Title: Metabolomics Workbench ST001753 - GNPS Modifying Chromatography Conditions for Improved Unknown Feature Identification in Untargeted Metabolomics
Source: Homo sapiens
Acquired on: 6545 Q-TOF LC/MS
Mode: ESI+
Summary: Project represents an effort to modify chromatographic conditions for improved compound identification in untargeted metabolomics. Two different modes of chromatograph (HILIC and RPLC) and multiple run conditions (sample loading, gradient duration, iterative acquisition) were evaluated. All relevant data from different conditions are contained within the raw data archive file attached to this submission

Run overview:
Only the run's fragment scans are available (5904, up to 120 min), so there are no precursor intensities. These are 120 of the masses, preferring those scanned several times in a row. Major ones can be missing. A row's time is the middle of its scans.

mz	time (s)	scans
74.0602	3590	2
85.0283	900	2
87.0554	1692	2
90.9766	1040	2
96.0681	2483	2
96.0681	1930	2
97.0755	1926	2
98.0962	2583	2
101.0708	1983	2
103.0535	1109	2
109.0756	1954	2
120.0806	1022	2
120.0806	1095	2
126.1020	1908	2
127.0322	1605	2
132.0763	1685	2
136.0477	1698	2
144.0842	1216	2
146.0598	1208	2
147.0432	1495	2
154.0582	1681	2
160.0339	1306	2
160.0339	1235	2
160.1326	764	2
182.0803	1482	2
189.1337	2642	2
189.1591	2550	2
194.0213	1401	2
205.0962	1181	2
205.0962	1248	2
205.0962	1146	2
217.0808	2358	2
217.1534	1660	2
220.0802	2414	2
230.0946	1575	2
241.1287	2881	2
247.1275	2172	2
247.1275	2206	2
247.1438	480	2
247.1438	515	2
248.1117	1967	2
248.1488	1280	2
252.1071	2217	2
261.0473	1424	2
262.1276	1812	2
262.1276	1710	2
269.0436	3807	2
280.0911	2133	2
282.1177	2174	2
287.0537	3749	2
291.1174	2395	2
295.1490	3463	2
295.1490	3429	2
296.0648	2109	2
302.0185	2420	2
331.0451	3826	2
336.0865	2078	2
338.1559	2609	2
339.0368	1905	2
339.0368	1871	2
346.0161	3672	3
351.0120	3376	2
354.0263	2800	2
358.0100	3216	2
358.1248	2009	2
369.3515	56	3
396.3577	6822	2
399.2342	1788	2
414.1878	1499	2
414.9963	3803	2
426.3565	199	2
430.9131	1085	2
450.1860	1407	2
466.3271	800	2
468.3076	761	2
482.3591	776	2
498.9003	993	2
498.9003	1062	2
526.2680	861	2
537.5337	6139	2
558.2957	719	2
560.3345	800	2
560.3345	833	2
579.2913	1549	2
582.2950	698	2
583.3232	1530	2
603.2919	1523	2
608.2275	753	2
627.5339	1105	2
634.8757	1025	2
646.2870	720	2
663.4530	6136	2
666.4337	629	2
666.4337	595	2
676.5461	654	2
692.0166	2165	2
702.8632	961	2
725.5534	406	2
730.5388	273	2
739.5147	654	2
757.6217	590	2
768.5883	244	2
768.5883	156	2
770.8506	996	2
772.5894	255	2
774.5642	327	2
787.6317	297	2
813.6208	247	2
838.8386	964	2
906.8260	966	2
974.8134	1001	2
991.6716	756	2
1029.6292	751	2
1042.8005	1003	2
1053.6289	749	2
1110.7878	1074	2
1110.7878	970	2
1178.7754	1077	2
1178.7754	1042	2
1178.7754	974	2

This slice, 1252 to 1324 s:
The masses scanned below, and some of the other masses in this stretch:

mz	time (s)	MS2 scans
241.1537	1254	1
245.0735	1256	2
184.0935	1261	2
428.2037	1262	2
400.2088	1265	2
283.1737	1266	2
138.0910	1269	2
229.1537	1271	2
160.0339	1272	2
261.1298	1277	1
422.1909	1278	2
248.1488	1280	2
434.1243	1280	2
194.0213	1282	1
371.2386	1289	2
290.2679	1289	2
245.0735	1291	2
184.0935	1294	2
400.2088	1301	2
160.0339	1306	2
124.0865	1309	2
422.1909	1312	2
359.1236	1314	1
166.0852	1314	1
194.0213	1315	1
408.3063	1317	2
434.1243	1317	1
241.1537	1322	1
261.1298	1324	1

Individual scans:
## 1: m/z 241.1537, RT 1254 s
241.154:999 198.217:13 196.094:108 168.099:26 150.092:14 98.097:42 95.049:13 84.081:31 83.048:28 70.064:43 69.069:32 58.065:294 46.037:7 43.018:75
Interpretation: The ion is C12H21N2O3+. Class: Carboxylic acids and derivatives.
Annotated peaks:
  241.154 C12H21N2O3+ (precursor)
  150.092 C9H12NO+ (loss of C3H9NO2)
  98.097 C6H12N+
  95.049 C6H7O+
  84.081 C5H10N+
  70.064 C4H8N+
  69.069 C5H9+
  58.065 C3H8N+
  43.018 C2H3O+

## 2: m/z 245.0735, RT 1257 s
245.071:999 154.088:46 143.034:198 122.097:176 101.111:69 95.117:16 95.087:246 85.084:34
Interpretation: Unknown.

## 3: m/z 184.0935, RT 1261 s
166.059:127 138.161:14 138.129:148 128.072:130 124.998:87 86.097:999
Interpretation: Tentative composition C7H15NNaO3+. A better scan would help confirm this.
Annotated peaks:
  86.097 C5H12N+ (loss of C2H3NaO3)

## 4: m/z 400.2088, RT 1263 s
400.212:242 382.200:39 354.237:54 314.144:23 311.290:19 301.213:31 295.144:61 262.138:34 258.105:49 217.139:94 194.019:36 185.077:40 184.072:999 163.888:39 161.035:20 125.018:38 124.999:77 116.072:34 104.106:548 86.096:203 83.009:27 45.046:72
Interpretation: Tentatively the lipid LPC 8:0;O (C16H34NO8P, [M+H]+).
Annotated peaks:
  400.212 C16H35NO8P+ (precursor)
  184.072 C5H15NO4P+
  124.999 C2H6O4P+
  104.106 C5H14NO+
  86.096 C5H12N+

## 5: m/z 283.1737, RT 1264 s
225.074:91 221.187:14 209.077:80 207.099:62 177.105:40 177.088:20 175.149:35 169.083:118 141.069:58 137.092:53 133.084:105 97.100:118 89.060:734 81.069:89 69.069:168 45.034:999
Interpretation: [M+H]+ of C12H26O7; best candidate, uncertain: Hexaethylene glycol, OCCOCCOCCOCCOCCOCCO. Class: Organooxygen compounds.
Annotated peaks:
  141.069 C11H9+
  97.100 C7H13+
  89.060 C4H9O2+
  81.069 C6H9+
  69.069 C5H9+
  45.034 C2H5O+
Structure candidates for C12H26O7 [M+H]+, most likely first:
  Hexaethylene glycol, OCCOCCOCCOCCOCCOCCO, p=0.66
  none of these, p=0.34

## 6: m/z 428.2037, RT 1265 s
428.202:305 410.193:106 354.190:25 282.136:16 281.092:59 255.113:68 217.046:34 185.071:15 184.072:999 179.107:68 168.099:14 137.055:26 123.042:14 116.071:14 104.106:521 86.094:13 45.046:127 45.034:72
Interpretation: Likely the lipid LPC 9:1;O2 (C17H34NO9P, [M+H]+).
Annotated peaks:
  428.202 C17H35NO9P+ (precursor)
  410.193 C17H33NO8P+ (loss of H2O)
  281.092 C14H18O4P+
  184.072 C5H15NO4P+
  179.107 C11H15O2+
  104.106 C5H14NO+
  45.034 C2H5O+

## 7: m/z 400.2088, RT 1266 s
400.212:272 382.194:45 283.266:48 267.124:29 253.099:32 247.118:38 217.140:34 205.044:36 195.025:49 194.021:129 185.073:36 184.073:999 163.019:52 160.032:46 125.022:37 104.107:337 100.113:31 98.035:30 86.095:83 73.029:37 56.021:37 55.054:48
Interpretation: Tentatively the lipid LPC 8:0;O (C16H34NO8P, [M+H]+).
Annotated peaks:
  400.212 C16H35NO8P+ (precursor)
  194.021 C5H9NO5P+
  184.073 C5H15NO4P+
  104.107 C5H14NO+
  86.095 C5H12N+
  55.054 C4H7+

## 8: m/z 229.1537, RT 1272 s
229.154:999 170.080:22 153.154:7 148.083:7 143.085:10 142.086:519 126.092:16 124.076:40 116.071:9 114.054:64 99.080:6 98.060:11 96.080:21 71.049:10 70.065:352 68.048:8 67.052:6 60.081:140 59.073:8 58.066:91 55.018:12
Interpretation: [M]+ of C11H21N2O3, probably Tmap, CC(C(=O)N1CCCC1C(=O)[O-])[N+](C)(C)C. Class: Carboxylic acids and derivatives.
Annotated peaks:
  229.154 C11H21N2O3+ (precursor)
  170.080 C8H12NO3+ (loss of C3H9N)
  142.086 C7H12NO2+ (loss of C4H9NO)
  124.076 C7H10NO+
  114.054 C5H8NO2+
  96.080 C6H10N+
  70.065 C4H8N+ pyrrolinium (proline/pyrrolidine immonium)
  60.081 C3H10N+ protonated trimethylamine
  58.066 C3H8N+
Structure candidates for C11H20N2O3 [M]+, most likely first:
  Tmap, CC(C(=O)N1CCCC1C(=O)[O-])[N+](C)(C)C, p=0.70
  none of these, p=0.30

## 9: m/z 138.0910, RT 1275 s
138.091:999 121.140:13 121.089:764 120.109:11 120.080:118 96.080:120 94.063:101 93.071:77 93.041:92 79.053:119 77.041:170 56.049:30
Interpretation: Ion C8H12NO+, likely [M+H]+ of C8H11NO; structure open.
Annotated peaks:
  138.091 C8H12NO+ (precursor)
  120.080 C8H10N+ (loss of H2O)
  96.080 C6H10N+ (loss of C2H2O)
  93.071 C7H9+ (loss of CH3NO)
Structure candidates, most likely first:
  2,4,6-Trimethylpyridine 1-oxide, Cc1cc(C)[n+]([O-])c(C)c1 as [M+H]+, p=0.25
  1-hydroxy-2,4,5-trimethylpyridin-1-ium, Cc1cc(C)[n+](O)cc1C as [M]+, p=0.13
  1-hydroxy-2,3,6-trimethylpyridin-1-ium, Cc1ccc(C)[n+](O)c1C as [M]+, p=0.09
  1-hydroxy-2,3,4-trimethylpyridin-1-ium, Cc1cc[n+](O)c(C)c1C as [M]+, p=0.07
  2,3,5-trimethyl-1-oxidopyridin-1-ium, Cc1cc(C)c(C)[n+]([O-])c1 as [M+H]+, p=0.04
  none of these, p=0.42

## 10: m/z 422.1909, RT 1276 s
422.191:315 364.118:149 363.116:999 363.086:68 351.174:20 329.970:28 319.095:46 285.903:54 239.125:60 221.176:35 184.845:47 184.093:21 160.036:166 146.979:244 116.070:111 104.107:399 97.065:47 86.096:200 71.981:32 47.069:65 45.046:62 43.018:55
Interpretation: Tentatively the lipid LPC 8:0;O (C16H34NO8P, [M+Na]+).
Annotated peaks:
  422.191 C16H34NNaO8P+ (precursor)
  363.116 C13H25NaO8P+ (loss of C3H9N)
  239.125 C11H20NaO4+
  116.070 C5H10NO2+
  104.107 C5H14NO+
  97.065 C6H9O+
  86.096 C5H12N+
  43.018 C2H3O+

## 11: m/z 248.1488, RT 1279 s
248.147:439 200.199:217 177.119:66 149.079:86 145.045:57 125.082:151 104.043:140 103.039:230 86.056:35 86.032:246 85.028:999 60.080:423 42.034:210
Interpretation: [M+H]+ of CAR 4:0;O, C11H21NO5 (rule-based lipid annotation).
Annotated peaks:
  248.147 C11H22NO5+ (precursor)
  103.039 C4H7O3+
  85.028 C4H5O2+
  60.080 C3H10N+
  42.034 C2H4N+

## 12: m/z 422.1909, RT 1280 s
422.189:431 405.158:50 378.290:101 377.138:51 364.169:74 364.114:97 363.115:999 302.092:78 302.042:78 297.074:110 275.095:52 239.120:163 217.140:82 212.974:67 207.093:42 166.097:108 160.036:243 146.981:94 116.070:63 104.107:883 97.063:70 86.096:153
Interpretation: Tentative composition C16H34NNaO8P+. Class: Glycerophospholipids.
Annotated peaks:
  422.189 C16H34NNaO8P+ (precursor)
  364.114 C12H24NNaO8P+ (loss of C4H10)
  297.074 C10H18O8P+
  146.981 C2H5NaO4P+
  116.070 C5H10NO2+
  104.107 C5H14NO+
  97.063 C4H10NaO+
  86.096 C5H12N+

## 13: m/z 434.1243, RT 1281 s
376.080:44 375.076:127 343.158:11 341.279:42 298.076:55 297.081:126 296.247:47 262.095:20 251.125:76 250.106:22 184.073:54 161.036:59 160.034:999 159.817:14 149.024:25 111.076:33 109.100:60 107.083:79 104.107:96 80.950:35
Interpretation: Small ions: 104.107 C5H14NO+. Ranked ion formulas (unconfirmed): C19H25NNaO7S+, score 0.14.

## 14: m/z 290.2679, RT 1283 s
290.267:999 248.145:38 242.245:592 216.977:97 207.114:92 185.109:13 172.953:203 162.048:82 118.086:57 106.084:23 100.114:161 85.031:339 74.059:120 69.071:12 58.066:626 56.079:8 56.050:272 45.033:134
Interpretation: Ion C16H36NO3+, likely [M+H]+ of C16H35NO3; structure open.

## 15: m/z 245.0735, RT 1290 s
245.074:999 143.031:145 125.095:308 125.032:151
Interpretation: Tentative composition C7H14N2NaO6+. A better scan would help confirm this.
Annotated peaks:
  245.074 C7H14N2NaO6+ (precursor)
  143.031 C4H8NaO4+
  125.095 C6H14NaO+
  125.032 C3H6N2NaO2+
Structure candidates for C7H14N2O6 [M+Na]+, most likely first:
  Antibiotic SF 1933, NC(=O)NC(C=O)C(O)C(O)C(O)CO, p=0.26
  none of these, p=0.74

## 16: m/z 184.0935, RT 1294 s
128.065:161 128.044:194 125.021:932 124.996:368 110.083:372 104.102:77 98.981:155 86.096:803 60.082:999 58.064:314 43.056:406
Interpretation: Ion C7H15NNaO3+, likely [M+Na]+ of C7H15NO3; structure open. Class: Organonitrogen compounds. Another ion of the same compound would help confirm this.
Annotated peaks:
  125.021 C4H6NaO3+ (loss of C3H9N)
  86.096 C5H12N+ (loss of C2H3NaO3)
  60.082 C3H10N+
  58.064 C3H8N+

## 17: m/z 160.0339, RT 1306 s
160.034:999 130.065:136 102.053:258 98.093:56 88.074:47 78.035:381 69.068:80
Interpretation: Unassigned.

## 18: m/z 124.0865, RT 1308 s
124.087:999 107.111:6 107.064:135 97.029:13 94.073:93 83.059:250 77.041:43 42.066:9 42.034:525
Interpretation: The ion is C6H10N3+. A better scan would help confirm this.
Annotated peaks:
  124.087 C6H10N3+ (precursor)
  42.034 C2H4N+ (loss of C4H6N2)

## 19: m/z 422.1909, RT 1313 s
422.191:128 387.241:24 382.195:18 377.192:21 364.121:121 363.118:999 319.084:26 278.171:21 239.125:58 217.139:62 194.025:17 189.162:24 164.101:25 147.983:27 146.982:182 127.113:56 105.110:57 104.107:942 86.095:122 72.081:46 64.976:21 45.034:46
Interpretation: Tentatively the lipid LPC 8:0;O (C16H34NO8P, [M+Na]+).
Annotated peaks:
  422.191 C16H34NNaO8P+ (precursor)
  363.118 C13H25NaO8P+ (loss of C3H9N)
  239.125 C11H20NaO4+
  146.982 C2H5NaO4P+
  127.113 C8H15O+
  104.107 C5H14NO+
  86.095 C5H12N+
  72.081 C4H10N+
  45.034 C2H5O+

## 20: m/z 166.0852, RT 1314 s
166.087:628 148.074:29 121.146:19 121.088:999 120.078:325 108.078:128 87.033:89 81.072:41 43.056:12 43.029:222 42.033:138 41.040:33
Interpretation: Ion C9H12NO2+, likely [M+H]+ of C9H11NO2; structure open. Class: Pyridines and derivatives.
Annotated peaks:
  166.087 C9H12NO2+ (precursor)
  42.033 C2H4N+

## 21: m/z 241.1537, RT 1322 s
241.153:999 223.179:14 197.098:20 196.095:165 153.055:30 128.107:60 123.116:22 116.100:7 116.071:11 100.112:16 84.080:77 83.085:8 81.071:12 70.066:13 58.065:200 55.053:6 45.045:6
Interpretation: The ion is C12H21N2O3+. Class: Carboxylic acids and derivatives.
Annotated peaks:
  241.153 C12H21N2O3+ (precursor)
  196.095 C10H14NO3+ (loss of C2H7N)
  153.055 C8H9O3+ (loss of C4H12N2)
  128.107 C7H14NO+
  123.116 C9H15+
  116.071 C5H10NO2+
  100.112 C6H14N+
  84.080 C5H10N+
  81.071 C6H9+
  70.066 C4H8N+
  58.065 C3H8N+

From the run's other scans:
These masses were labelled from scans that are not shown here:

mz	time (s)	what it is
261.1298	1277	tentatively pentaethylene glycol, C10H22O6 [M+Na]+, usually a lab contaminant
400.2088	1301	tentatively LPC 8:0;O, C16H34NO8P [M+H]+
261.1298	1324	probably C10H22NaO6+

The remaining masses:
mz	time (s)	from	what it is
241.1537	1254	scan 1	C12H21N2O3+
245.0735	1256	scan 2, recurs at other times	unassigned (perhaps background, or a peak's tail)
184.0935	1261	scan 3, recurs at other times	tentatively C7H15NNaO3+ (perhaps background, or a peak's tail)
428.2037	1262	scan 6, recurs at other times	likely LPC 9:1;O2, C17H34NO9P [M+H]+ (perhaps background, or a peak's tail)
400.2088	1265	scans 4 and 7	tentatively LPC 8:0;O, C16H34NO8P [M+H]+
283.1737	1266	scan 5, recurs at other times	tentatively Hexaethylene glycol, C12H26O7 [M+H]+, usually a lab contaminant (perhaps background, or a peak's tail)
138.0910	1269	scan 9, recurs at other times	probably C8H11NO [M+H]+ (perhaps background, or a peak's tail)
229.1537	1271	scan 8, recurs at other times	likely Tmap, C11H21N2O3 [M]+ (perhaps background, or a peak's tail)
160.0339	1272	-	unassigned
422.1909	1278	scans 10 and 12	tentatively LPC 8:0;O, C16H34NO8P [M+Na]+
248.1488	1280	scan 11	CAR 4:0;O, C11H21NO5 [M+H]+
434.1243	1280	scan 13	unassigned
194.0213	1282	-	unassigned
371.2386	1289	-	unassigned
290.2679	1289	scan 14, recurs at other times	probably C16H35NO3 [M+H]+ (perhaps background, or a peak's tail)
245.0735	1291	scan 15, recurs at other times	tentatively C7H14N2NaO6+ (perhaps background, or a peak's tail)
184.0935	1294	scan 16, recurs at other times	probably C7H15NO3 [M+Na]+ (perhaps background, or a peak's tail)
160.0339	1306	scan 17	unassigned
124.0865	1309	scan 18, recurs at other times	probably C6H10N3+ (perhaps background, or a peak's tail)
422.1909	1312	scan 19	tentatively LPC 8:0;O, C16H34NO8P [M+Na]+
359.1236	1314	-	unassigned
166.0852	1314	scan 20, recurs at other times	probably C9H11NO2 [M+H]+ (perhaps background, or a peak's tail)
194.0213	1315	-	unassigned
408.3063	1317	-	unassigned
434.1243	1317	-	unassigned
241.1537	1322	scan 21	C12H21N2O3+